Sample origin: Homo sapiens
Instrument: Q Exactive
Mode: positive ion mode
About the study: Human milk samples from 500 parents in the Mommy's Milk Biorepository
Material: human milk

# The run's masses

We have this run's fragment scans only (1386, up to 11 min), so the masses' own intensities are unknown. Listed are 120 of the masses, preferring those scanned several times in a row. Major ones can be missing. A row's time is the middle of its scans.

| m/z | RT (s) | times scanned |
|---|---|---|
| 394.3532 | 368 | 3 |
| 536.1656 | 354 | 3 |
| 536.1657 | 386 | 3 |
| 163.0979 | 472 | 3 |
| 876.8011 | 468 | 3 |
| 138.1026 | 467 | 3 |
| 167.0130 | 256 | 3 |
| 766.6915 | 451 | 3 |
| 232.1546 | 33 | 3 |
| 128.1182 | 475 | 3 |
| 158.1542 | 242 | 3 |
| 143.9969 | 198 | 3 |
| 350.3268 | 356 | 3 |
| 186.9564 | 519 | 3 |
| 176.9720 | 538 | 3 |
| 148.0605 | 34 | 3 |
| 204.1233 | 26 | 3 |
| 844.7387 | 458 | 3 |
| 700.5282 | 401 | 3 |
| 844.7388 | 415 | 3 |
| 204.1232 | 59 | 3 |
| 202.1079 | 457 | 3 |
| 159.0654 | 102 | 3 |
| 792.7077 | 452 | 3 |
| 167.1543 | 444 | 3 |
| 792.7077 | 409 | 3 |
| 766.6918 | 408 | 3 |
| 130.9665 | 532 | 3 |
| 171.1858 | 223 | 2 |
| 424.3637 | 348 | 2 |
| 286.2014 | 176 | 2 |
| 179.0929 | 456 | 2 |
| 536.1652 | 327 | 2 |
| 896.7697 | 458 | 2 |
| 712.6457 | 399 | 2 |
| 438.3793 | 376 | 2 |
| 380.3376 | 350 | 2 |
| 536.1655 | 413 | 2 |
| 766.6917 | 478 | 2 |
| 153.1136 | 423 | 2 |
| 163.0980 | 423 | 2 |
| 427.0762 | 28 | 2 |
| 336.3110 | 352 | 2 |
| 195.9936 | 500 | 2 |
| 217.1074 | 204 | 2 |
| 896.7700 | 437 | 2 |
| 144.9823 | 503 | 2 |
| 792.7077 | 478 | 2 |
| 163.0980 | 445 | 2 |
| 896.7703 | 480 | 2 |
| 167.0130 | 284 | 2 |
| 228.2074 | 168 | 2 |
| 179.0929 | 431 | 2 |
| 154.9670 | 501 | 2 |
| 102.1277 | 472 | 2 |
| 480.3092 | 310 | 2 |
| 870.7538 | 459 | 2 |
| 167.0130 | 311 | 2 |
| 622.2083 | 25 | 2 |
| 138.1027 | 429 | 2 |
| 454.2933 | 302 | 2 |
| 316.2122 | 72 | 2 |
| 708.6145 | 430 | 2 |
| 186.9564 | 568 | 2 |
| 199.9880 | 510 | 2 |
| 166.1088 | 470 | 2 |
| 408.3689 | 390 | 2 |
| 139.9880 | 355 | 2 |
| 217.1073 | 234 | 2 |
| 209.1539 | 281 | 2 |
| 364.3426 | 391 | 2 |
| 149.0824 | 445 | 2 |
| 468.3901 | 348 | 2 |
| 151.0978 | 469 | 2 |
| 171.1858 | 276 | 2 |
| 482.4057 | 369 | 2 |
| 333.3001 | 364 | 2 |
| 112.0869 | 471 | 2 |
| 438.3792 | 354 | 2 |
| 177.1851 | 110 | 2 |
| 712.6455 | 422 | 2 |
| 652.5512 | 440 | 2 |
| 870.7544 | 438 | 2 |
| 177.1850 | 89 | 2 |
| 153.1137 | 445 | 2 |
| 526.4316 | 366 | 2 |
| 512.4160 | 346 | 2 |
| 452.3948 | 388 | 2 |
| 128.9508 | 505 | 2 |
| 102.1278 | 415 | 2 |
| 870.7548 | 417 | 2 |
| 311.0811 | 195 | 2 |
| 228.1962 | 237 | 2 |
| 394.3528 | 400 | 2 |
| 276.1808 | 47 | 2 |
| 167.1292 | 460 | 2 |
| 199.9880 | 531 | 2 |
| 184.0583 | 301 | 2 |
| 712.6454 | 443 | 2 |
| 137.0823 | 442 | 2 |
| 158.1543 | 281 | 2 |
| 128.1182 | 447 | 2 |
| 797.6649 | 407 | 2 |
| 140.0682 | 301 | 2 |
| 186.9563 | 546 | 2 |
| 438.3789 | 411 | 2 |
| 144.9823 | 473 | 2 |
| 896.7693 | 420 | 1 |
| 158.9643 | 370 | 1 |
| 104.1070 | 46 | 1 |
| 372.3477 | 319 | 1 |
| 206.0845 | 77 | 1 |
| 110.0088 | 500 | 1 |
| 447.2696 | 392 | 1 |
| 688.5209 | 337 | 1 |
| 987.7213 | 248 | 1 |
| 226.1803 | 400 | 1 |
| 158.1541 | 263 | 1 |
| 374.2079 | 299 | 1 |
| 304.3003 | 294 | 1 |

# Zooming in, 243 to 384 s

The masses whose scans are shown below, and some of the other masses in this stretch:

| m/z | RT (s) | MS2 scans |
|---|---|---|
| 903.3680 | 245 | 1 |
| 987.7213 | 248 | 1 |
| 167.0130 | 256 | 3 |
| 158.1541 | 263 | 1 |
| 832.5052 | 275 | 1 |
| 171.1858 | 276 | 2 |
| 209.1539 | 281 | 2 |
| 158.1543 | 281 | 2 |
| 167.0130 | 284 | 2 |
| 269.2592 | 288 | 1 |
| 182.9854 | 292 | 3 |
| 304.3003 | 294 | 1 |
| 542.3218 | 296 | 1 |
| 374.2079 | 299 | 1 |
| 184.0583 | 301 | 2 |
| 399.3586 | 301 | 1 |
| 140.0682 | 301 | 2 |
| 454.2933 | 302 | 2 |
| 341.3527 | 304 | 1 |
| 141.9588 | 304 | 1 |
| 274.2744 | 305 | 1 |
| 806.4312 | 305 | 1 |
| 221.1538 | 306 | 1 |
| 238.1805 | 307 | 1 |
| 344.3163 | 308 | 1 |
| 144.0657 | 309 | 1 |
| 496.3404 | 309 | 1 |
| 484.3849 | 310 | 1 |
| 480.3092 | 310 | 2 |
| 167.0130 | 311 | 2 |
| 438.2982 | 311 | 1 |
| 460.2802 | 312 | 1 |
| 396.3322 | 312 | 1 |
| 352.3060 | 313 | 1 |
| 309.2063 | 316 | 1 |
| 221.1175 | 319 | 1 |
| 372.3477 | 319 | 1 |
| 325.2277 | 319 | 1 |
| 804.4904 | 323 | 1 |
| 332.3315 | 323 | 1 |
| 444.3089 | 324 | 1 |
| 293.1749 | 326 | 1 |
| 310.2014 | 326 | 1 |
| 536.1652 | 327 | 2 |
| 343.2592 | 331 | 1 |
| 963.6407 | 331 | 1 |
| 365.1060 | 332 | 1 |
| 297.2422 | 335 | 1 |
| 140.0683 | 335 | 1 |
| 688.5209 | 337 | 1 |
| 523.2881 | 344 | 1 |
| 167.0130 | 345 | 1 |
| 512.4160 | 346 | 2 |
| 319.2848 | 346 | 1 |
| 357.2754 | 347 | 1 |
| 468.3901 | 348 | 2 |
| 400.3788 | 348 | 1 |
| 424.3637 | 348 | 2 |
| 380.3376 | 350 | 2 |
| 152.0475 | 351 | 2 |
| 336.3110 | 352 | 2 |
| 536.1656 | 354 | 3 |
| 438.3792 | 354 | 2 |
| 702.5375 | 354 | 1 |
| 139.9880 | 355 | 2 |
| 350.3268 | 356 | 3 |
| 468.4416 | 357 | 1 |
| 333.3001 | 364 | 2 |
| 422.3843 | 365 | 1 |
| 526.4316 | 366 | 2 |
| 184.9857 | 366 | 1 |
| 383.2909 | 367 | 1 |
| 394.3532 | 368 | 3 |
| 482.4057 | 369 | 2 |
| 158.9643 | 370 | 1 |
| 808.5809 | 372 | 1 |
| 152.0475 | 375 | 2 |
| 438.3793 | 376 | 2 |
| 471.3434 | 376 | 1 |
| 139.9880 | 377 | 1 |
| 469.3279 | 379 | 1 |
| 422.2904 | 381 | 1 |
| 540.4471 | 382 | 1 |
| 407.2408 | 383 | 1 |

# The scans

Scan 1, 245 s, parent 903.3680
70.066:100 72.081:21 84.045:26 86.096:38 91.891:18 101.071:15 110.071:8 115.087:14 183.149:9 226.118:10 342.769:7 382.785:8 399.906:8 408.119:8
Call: By mass alone: 115.087 C5H11N2O+, 110.071 C5H8N3+, 101.071 C4H9N2O+, 86.096 C5H12N+, 84.045 C4H6NO+, 72.081 C4H10N+, 70.066 C4H8N+. Commonly read as 86.096 (leucine or isoleucine immonium), 84.045 (glutamate or glutamine fragment), 70.066 (proline immonium), though other structures fit.

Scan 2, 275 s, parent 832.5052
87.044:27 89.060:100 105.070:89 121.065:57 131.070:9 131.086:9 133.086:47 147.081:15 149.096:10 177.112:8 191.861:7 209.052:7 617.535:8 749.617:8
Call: Likely formula C42H70O15 ([M+NH4]+, ion C42H74NO15+). Estimated probability 0.80.
Fragment ions: 87.044 = C4H7O2+; 89.060 = C4H9O2+; 105.070 = C8H9+; 121.065 = C8H9O+; 131.070 = C6H11O3+; 131.086 = C10H11+; 133.086 = C6H13O3+; 147.081 = C10H11O+; 149.096 = C10H13O+; 177.112 = C8H17O4+

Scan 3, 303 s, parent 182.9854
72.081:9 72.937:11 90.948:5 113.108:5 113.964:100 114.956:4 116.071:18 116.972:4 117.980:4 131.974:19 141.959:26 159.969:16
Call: Reads as inorganic or metal-containing ion. Estimated probability 0.80.

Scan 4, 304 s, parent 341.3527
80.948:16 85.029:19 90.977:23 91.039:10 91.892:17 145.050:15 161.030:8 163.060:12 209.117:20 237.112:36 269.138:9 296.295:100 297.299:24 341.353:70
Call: [M+H]+ of C21H44N2O; a weak lead is N-[3-(dimethylamino)propyl]hexadecanamide, CCCCCCCCCCCCCCCC(=O)NCCCN(C)C or something close to it. Some main peaks are unassigned, so the spectrum may be mixed.

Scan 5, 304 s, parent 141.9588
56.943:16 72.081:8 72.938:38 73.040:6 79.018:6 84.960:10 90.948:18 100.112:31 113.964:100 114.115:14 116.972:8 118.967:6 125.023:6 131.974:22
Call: Reads as inorganic or metal-containing ion. Estimated probability 0.80.

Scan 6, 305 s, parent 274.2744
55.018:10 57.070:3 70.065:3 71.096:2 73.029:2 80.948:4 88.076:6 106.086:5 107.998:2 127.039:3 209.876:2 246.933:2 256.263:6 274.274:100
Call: [M+H]+ of C16H35NO2; a weak lead is Lauryldiethanolamine, CCCCCCCCCCCCN(CCO)CCO or something close to it. Estimated probability 0.55.
Candidates, with the chance of each: Lauryldiethanolamine, CCCCCCCCCCCCN(CCO)CCO as [M+H]+: 33%; Palmitic acid, CCCCCCCCCCCCCCCC(=O)O as [M+NH4]+: 7%; not listed: 60%
Fragment ions: 55.018 = C3H3O+; 57.070 = C4H9+; 70.065 = C4H8N+; 73.029 = C3H5O2+; 88.076 = C4H10NO+; 106.086 = C4H12NO2+; 256.263 = C16H34NO+ loss of H2O; 274.274 = precursor

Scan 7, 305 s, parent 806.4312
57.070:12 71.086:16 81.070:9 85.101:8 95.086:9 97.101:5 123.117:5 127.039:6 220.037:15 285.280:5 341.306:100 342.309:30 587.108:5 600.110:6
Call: By mass alone: 127.039 C6H7O3+, 123.117 C9H15+, 97.101 C7H13+, 95.086 C7H11+, 85.101 C6H13+, 81.070 C6H9+, 71.086 C5H11+, 57.070 C4H9+.

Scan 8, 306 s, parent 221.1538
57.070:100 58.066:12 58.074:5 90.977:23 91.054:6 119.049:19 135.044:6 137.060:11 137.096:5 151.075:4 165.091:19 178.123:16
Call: Likely 2,6-Di-tert-butyl-1,4-benzoquinone, CC(C)(C)C1=CC(=O)C=C(C(C)(C)C)C1=O (C14H20O2, [M+H]+). Estimated probability 0.82.
Candidates for C14H20O2 [M+H]+, with the chance of each: 2,6-Di-tert-butyl-1,4-benzoquinone, CC(C)(C)C1=CC(=O)C=C(C(C)(C)C)C1=O: 82%; CC(C)(C)C1=CC(=O)C(C(C)(C)C)=CC1=O: 7%; not listed: 11%
Fragment ions: 57.070 = C4H9+ (*C(C)(C)C); 91.054 = C7H7+; 119.049 = C8H7O+; 135.044 = C8H7O2+ loss of C6H14; 137.060 = C8H9O2+ loss of C6H12; 137.096 = C9H13O+ loss of C5H8O; 151.075 = C9H11O2+ loss of C5H10; 165.091 = C10H13O2+ (*C1=CC(=O)C=C(C(C)(C)C)C1=O)

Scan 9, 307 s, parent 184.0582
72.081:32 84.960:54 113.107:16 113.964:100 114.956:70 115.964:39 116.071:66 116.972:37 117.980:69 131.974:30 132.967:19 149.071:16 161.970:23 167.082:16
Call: Best ion formula, uncertain: C6H11NNaO4+. A better scan would help confirm this. Some main peaks are unassigned, so the spectrum may be mixed.

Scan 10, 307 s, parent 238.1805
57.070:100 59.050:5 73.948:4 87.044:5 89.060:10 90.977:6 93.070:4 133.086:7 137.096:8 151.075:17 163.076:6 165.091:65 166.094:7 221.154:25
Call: Appears at about the same time as scan 8, and the two masses fit one molecule, C14H20O2, as [M+H]+ there and [M+NH4]+ here. [M+NH4]+ of C14H20O2; best candidate, uncertain: 2,6-Di-tert-butyl-1,4-benzoquinone, CC(C)(C)C1=CC(=O)C=C(C(C)(C)C)C1=O. Estimated probability 0.61.
Candidates for C14H20O2 [M+NH4]+, with the chance of each: 2,6-Di-tert-butyl-1,4-benzoquinone, CC(C)(C)C1=CC(=O)C=C(C(C)(C)C)C1=O: 61%; CC(C)(C)C1=CC(=O)C(C(C)(C)C)=CC1=O: 12%; not listed: 27%
Fragment ions: 57.070 = C4H9+; 59.050 = C3H7O+; 87.044 = C4H7O2+; 93.070 = C7H9+; 137.096 = C9H13O+; 151.075 = C9H11O2+ loss of C5H13N; 165.091 = C10H13O2+ loss of C4H11N; 221.154 = C14H21O2+ loss of NH3

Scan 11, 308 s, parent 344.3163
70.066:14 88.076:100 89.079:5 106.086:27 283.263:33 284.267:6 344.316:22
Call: [M+H]+ of C20H41NO3; a weak lead is N,N-bis(2-hydroxyethyl)hexadecanamide, CCCCCCCCCCCCCCCC(=O)N(CCO)CCO or something close to it. Estimated probability 0.66. Class: Fatty Acyls.
Fragment ions: 70.066 = C4H8N+; 88.076 = C4H10NO+; 106.086 = C4H12NO2+; 283.263 = C18H35O2+ loss of C2H7NO; 344.316 = precursor

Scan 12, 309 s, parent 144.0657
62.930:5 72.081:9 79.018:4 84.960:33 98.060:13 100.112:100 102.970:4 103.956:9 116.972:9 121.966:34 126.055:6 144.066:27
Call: Ion formula C6H10NO3+; adduct and structure open. This ion alone may not settle the call. Some main peaks are unassigned, so the spectrum may be mixed.

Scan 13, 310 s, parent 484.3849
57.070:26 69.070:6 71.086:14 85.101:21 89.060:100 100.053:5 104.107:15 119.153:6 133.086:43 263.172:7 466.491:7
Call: [M+NH4]+ of C24H50O8; a weak lead is CCCCCCCCCCOCCOCCOCCOCCOCCOCCOCCO or something close to it. Estimated probability 0.68. Class: Organooxygen compounds.
Fragment ions: 57.070 = C4H9+; 69.070 = C5H9+; 71.086 = C5H11+; 85.101 = C6H13+; 89.060 = C4H9O2+; 133.086 = C6H13O3+

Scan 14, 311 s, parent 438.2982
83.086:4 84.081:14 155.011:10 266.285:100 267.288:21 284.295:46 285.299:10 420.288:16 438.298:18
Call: Tentative: LPE O-16:1 (C21H44NO6P, [M+H]+).
Fragment ions: 83.086 = C6H11+; 84.081 = C5H10N+; 155.011 = C3H8O5P+; 266.285 = C18H36N+; 284.295 = C18H38NO+; 420.288 = C21H43NO5P+ loss of H2O; 438.298 = precursor

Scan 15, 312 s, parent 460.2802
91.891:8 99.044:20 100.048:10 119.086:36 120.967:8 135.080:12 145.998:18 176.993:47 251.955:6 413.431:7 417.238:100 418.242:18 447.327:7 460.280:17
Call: Appears at about the same time as scan 14, and the two masses fit one molecule, C21H44NO6P, as [M+H]+ there and [M+Na]+ here. The ion is then C21H44NNaO6P+.
Fragment ions: 99.044 = C5H7O2+; 119.086 = C9H11+; 135.080 = C9H11O+; 145.998 = C2H6NNaO3P+; 176.993 = C3H7NaO5P+; 417.238 = C19H39NaO6P+ loss of C2H5N; 460.280 = precursor

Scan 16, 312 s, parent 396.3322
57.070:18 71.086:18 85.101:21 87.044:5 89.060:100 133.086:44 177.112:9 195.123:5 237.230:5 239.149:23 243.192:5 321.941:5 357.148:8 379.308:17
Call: [M+NH4]+ of C20H42O6; a weak lead is 2-[2-[2-[2-(2-decoxyethoxy)ethoxy]ethoxy]ethoxy]ethanol, CCCCCCCCCCOCCOCCOCCOCCOCCO or something close to it. Estimated probability 0.50. Class: Organooxygen compounds.
Fragment ions: 57.070 = C4H9+; 71.086 = C5H11+; 85.101 = C6H13+; 87.044 = C4H7O2+; 89.060 = C4H9O2+; 133.086 = C6H13O3+; 177.112 = C8H17O4+; 195.123 = C8H19O5+; 239.149 = C10H23O6+

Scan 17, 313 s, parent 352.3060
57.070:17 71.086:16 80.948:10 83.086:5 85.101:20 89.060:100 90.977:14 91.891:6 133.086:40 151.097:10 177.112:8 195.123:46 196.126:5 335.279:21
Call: [M+NH4]+ of C18H38O5; a weak lead is 2-[2-[2-(2-decoxyethoxy)ethoxy]ethoxy]ethanol, CCCCCCCCCCOCCOCCOCCOCCO or something close to it. Estimated probability 0.60. Class: Organooxygen compounds.
Fragment ions: 57.070 = C4H9+; 71.086 = C5H11+; 83.086 = C6H11+; 85.101 = C6H13+; 151.097 = C6H15O4+; 195.123 = C8H19O5+; 335.279 = C18H39O5+ loss of NH3

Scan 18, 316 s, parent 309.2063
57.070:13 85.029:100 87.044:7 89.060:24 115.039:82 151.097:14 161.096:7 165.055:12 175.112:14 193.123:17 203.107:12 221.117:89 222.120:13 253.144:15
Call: Likely formula C18H28O4 ([M+H]+, ion C18H29O4+). Estimated probability 0.80.
Fragment ions: 57.070 = C4H9+; 85.029 = C4H5O2+; 87.044 = C4H7O2+; 115.039 = C5H7O3+; 151.097 = C6H15O4+; 161.096 = C11H13O+; 165.055 = C9H9O3+; 175.112 = C12H15O+; 193.123 = C12H17O2+; 221.117 = C13H17O3+ loss of C5H12O; 253.144 = C14H21O4+ loss of C4H8

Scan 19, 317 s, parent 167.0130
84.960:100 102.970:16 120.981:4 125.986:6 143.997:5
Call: Reads as inorganic or metal-containing ion. Estimated probability 0.80.

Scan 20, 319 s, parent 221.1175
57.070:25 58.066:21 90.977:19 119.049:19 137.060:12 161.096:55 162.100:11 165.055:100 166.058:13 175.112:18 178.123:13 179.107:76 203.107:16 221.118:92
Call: Likely formula C13H16O3 ([M+H]+, ion C13H17O3+). Estimated probability 0.80.
Candidates for C13H16O3 [M+H]+, with the chance of each: 1-(5-Acetyl-2-hydroxyphenyl)-3-methylbutan-1-one, CC(=O)c1ccc(O)c(C(=O)CC(C)C)c1: 11%; 7-tert-butyl-1-oxaspiro[4.5]deca-6,9-diene-2,8-dione, CC(C)(C)C1=CC2(C=CC1=O)CCC(=O)O2: 3%; not listed: 86%
Fragment ions: 57.070 = C4H9+; 119.049 = C8H7O+; 137.060 = C8H9O2+ loss of C5H8O; 161.096 = C11H13O+ loss of C2H4O2; 165.055 = C9H9O3+ loss of C4H8; 175.112 = C12H15O+ loss of CH2O2; 179.107 = C11H15O2+ loss of C2H2O; 203.107 = C13H15O2+ loss of H2O; 221.118 = precursor

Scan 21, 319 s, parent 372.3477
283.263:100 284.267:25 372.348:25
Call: [M]+ of C22H46NO3; probably 2-hexadecanoyloxyethyl-(2-hydroxyethyl)-dimethylazanium, CCCCCCCCCCCCCCCC(=O)OCC[N+](C)(C)CCO or a near isomer. Estimated probability 0.79.
Fragment ions: 283.263 = C18H35O2+ loss of C4H11NO; 372.348 = precursor

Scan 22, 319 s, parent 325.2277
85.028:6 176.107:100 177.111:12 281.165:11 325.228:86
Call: Ion formula C21H29N2O+; adduct and structure open. A better scan would help confirm this. Estimated probability 0.98.
Fragment ions: 176.107 = C11H14NO+; 281.165 = C18H21N2O+ loss of C3H8; 325.228 = precursor

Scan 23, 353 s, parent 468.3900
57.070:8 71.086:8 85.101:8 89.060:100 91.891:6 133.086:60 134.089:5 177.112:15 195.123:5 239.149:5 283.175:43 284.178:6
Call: Likely formula C24H50O7 ([M+NH4]+, ion C24H54NO7+). Estimated probability 0.82.
Candidates for C24H50O7 [M+NH4]+, with the chance of each: Hexaethylene glycol monododecyl ether, CCCCCCCCCCCCOCCOCCOCCOCCOCCOCCO: 38%; CCCCCCCCCCC(C)OCCOCCOCCOCCOCCOCCO (in silico): 5%; not listed: 57%
Fragment ions: 57.070 = C4H9+; 71.086 = C5H11+; 85.101 = C6H13+; 195.123 = C8H19O5+; 239.149 = C10H23O6+; 283.175 = C12H27O7+

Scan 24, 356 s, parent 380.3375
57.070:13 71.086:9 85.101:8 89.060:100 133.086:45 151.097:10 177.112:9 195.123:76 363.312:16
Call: [M+NH4]+ of C20H42O5; a weak lead is 3,6,9,12-Tetraoxatetracosan-1-ol, CCCCCCCCCCCCOCCOCCOCCOCCO or something close to it. Estimated probability 0.68. Class: Organooxygen compounds.
Fragment ions: 57.070 = C4H9+; 71.086 = C5H11+; 85.101 = C6H13+; 151.097 = C6H15O4+; 195.123 = C8H19O5+; 363.312 = C20H43O5+ loss of NH3

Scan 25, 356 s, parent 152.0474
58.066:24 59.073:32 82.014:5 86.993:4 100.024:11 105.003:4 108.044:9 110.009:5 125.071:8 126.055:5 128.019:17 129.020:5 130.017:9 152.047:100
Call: Ion formula C6H11KNO+; adduct and structure open. This ion alone may not settle the call.

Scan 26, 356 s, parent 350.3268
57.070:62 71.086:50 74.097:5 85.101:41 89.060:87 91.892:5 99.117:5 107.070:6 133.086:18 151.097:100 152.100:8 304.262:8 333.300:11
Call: [M+NH4]+ of C19H40O4; a weak lead is 2-[2-(2-tridecoxyethoxy)ethoxy]ethanol, CCCCCCCCCCCCCOCCOCCOCCO or something close to it. Estimated probability 0.58. Class: Organooxygen compounds.
Fragment ions: 57.070 = C4H9+; 71.086 = C5H11+; 85.101 = C6H13+; 99.117 = C7H15+; 107.070 = C4H11O3+; 151.097 = C6H15O4+; 333.300 = C19H41O4+ loss of NH3

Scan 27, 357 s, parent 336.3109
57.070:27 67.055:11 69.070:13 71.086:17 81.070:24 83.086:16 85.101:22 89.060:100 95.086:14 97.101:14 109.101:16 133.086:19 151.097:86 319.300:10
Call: [M+NH4]+ of C18H38O4; probably Triethylene Glycol Monododecyl Ether, CCCCCCCCCCCCOCCOCCOCCO or a near isomer. Estimated probability 0.75. Class: Organooxygen compounds.
Fragment ions: 57.070 = C4H9+; 67.055 = C5H7+; 69.070 = C5H9+; 71.086 = C5H11+; 81.070 = C6H9+; 83.086 = C6H11+; 85.101 = C6H13+; 95.086 = C7H11+; 97.101 = C7H13+; 109.101 = C8H13+; 151.097 = C6H15O4+

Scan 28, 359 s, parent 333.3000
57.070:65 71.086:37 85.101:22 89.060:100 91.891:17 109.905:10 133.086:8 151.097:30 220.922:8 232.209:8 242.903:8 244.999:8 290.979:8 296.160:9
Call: [M+H]+ of C19H40O4; a weak lead is 2-[2-(2-tridecoxyethoxy)ethoxy]ethanol, CCCCCCCCCCCCCOCCOCCOCCO or something close to it. Estimated probability 0.61.
Fragment ions: 57.070 = C4H9+; 71.086 = C5H11+; 85.101 = C6H13+; 151.097 = C6H15O4+

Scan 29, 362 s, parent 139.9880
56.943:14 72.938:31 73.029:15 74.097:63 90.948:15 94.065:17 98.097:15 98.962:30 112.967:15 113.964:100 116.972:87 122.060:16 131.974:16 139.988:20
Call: Reads as inorganic or metal-containing ion. A better scan would help confirm this. Estimated probability 0.78.

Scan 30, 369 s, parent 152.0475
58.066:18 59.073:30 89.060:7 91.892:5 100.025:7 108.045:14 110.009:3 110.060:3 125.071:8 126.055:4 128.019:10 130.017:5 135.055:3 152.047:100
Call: Best ion formula, uncertain: C6H11KNO+. This ion alone may not settle the call.

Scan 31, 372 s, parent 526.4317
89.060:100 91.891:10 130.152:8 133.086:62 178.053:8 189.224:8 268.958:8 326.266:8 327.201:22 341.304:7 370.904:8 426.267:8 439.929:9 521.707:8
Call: [M+NH4]+ of C27H56O8; a weak lead is CCCCCCCCCCCCCOCCOCCOCCOCCOCCOCCOCCO or something close to it. Estimated probability 0.65. Class: Organooxygen compounds. A better scan would help confirm this.
Fragment ions: 327.201 = C14H31O8+

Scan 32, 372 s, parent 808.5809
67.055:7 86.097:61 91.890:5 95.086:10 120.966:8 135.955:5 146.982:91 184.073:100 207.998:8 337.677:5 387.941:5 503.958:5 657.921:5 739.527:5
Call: Best ion formula, uncertain: C44H84NNaO8P+. A better scan would help confirm this. Estimated probability 0.60.
Fragment ions: 67.055 = C5H7+; 86.097 = C5H12N+; 95.086 = C7H11+; 146.982 = C2H5NaO4P+; 207.998 = C3H8NNaO6P+

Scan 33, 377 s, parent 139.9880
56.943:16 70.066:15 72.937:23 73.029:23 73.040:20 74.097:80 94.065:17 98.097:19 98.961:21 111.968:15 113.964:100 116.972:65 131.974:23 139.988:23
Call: Reads as inorganic or metal-containing ion. A better scan would help confirm this. Estimated probability 0.78.

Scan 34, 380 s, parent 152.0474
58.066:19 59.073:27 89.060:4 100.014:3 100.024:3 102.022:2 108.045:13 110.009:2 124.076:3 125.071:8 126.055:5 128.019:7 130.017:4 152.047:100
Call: Ion formula C6H11KNO+; adduct and structure open. This ion alone may not settle the call.

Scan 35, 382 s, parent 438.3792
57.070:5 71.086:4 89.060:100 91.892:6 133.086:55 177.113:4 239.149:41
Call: Likely formula C23H48O6 ([M+NH4]+, ion C23H52NO6+). Estimated probability 0.89.
Candidates for C23H48O6 [M+NH4]+, with the chance of each: 2-[2-[2-[2-(2-tridecoxyethoxy)ethoxy]ethoxy]ethoxy]ethanol, CCCCCCCCCCCCCOCCOCCOCCOCCOCCO: 13%; CCCCCCCCCCCC(C)OCCOCCOCCOCCOCCO (in silico): 8%; CCCCCCCC(CCCCC)OCCOCCOCCOCCOCCO: 3%; not listed: 76%
Fragment ions: 57.070 = C4H9+; 71.086 = C5H11+; 239.149 = C10H23O6+

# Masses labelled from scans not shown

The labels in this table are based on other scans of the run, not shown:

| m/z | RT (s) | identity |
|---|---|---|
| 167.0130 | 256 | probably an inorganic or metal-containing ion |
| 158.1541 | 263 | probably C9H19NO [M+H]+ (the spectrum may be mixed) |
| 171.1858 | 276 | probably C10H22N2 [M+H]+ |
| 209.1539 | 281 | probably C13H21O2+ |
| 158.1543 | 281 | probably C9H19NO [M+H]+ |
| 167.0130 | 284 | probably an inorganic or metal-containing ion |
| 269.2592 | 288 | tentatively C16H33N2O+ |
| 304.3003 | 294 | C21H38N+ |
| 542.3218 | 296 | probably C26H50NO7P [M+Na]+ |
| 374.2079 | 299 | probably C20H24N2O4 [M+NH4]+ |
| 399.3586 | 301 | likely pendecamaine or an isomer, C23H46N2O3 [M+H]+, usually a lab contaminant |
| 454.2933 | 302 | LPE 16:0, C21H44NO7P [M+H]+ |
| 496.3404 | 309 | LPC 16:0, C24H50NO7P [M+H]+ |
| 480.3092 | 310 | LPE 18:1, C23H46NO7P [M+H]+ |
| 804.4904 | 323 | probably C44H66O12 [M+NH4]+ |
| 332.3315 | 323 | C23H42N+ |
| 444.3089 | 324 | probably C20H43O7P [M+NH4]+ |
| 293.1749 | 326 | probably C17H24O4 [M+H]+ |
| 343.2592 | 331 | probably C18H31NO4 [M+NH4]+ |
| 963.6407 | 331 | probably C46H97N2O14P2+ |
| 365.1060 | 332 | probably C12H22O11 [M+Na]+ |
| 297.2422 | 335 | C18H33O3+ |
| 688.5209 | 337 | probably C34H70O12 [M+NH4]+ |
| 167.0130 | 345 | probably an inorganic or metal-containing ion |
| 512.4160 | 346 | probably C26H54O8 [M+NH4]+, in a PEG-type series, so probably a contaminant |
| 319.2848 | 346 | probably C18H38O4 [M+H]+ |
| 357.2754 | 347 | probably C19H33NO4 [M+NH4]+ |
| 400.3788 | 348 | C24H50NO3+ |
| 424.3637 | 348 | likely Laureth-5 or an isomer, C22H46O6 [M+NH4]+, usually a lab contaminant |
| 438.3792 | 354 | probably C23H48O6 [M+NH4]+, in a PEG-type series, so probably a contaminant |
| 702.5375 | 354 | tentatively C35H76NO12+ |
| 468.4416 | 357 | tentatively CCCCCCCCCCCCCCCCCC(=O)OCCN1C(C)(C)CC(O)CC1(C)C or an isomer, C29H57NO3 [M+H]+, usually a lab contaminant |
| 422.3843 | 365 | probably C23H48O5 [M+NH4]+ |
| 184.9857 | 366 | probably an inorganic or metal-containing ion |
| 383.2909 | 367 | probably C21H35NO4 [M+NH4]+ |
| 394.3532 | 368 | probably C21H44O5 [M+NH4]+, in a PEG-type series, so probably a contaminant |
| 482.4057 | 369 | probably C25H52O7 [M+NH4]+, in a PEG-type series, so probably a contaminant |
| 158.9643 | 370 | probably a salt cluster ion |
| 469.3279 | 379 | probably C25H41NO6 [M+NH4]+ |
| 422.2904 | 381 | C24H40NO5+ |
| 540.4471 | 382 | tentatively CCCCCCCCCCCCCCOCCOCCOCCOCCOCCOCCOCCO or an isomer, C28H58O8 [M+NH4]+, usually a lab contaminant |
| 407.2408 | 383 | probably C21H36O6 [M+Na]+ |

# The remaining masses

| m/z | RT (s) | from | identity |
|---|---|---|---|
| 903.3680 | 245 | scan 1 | not assigned |
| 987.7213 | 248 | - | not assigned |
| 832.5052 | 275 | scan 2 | probably C42H70O15 [M+NH4]+ |
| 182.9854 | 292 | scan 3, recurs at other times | probably an inorganic or metal-containing ion (perhaps background, or a peak's tail) |
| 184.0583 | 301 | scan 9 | tentatively C6H11NNaO4+ (the spectrum may be mixed) |
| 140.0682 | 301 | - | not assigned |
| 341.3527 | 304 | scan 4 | tentatively N-[3-(dimethylamino)propyl]hexadecanamide or an isomer, C21H44N2O [M+H]+ (the spectrum may be mixed), usually a lab contaminant |
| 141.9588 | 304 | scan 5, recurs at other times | probably an inorganic or metal-containing ion (perhaps background, or a peak's tail) |
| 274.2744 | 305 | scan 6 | tentatively Lauryldiethanolamine or an isomer, C16H35NO2 [M+H]+, usually a lab contaminant |
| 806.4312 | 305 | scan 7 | not assigned |
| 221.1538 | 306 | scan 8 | likely 2,6-Di-tert-butyl-1,4-benzoquinone, C14H20O2 [M+H]+, usually a lab contaminant |
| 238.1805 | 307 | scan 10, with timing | probably [M+NH4]+ of the molecule that gives 221.1538 (likely 2,6-Di-tert-butyl-1,4-benzoquinone), usually a lab contaminant |
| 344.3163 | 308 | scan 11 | tentatively N,N-bis(2-hydroxyethyl)hexadecanamide or an isomer, C20H41NO3 [M+H]+, usually a lab contaminant |
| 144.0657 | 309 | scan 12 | probably C6H10NO3+ (the spectrum may be mixed) |
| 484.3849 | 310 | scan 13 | tentatively CCCCCCCCCCOCCOCCOCCOCCOCCOCCOCCO or an isomer, C24H50O8 [M+NH4]+, usually a lab contaminant |
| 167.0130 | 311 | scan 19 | probably an inorganic or metal-containing ion |
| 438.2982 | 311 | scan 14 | tentatively LPE O-16:1 or an isomer, C21H44NO6P [M+H]+ |
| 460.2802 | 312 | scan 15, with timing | probably [M+Na]+ of the molecule that gives 438.2982 (tentatively LPE O-16:1 or an isomer) |
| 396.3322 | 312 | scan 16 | tentatively 2-[2-[2-[2-(2-decoxyethoxy)ethoxy]ethoxy]ethoxy]ethanol or an isomer, C20H42O6 [M+NH4]+, usually a lab contaminant |
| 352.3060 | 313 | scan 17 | tentatively 2-[2-[2-(2-decoxyethoxy)ethoxy]ethoxy]ethanol or an isomer, C18H38O5 [M+NH4]+, usually a lab contaminant |
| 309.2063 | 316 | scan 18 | probably C18H28O4 [M+H]+ |
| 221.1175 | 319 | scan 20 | probably C13H16O3 [M+H]+ |
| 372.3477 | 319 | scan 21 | likely 2-hexadecanoyloxyethyl-(2-hydroxyethyl)-dimethylazanium or an isomer, C22H46NO3 [M]+ |
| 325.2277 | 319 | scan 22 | probably C21H29N2O+ |
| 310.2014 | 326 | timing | probably [M+NH4]+ of the molecule that gives 293.1749 (C17H24O4) |
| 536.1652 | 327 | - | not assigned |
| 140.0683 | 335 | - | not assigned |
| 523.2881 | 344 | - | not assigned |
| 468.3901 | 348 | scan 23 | probably C24H50O7 [M+NH4]+, in a PEG-type series, so probably a contaminant |
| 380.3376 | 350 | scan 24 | tentatively 3,6,9,12-Tetraoxatetracosan-1-ol or an isomer, C20H42O5 [M+NH4]+, usually a lab contaminant |
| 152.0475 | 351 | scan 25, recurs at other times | probably C6H11KNO+ (perhaps background, or a peak's tail) |
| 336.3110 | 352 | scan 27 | likely Triethylene Glycol Monododecyl Ether or an isomer, C18H38O4 [M+NH4]+, usually a lab contaminant |
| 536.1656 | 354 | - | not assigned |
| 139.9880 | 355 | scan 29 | probably an inorganic or metal-containing ion |
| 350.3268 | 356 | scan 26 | tentatively 2-[2-(2-tridecoxyethoxy)ethoxy]ethanol or an isomer, C19H40O4 [M+NH4]+, usually a lab contaminant |
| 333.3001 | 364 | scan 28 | tentatively 2-[2-(2-tridecoxyethoxy)ethoxy]ethanol or an isomer, C19H40O4 [M+H]+, usually a lab contaminant |
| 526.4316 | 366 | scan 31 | tentatively CCCCCCCCCCCCCOCCOCCOCCOCCOCCOCCOCCO or an isomer, C27H56O8 [M+NH4]+, usually a lab contaminant |
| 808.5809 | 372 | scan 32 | tentatively C44H84NNaO8P+ |
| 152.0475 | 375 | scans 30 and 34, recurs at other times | tentatively C6H11KNO+ (perhaps background, or a peak's tail) |
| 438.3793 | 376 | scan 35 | probably C23H48O6 [M+NH4]+, in a PEG-type series, so probably a contaminant |
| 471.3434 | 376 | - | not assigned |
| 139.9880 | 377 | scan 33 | probably an inorganic or metal-containing ion |

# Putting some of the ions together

- At 306 s, 2 masses probably come from one molecule, likely 2,6-Di-tert-butyl-1,4-benzoquinone (C14H20O2), usually a lab contaminant: 221.1538 [M+H]+ and 238.1805 [M+NH4]+.
- At 311 s, 2 masses probably come from one molecule, tentatively LPE O-16:1 or an isomer (C21H44NO6P): 438.2982 [M+H]+ and 460.2802 [M+Na]+.
- At 326 s, 2 masses probably come from one molecule, C17H24O4: 293.1749 [M+H]+ and 310.2014 [M+NH4]+.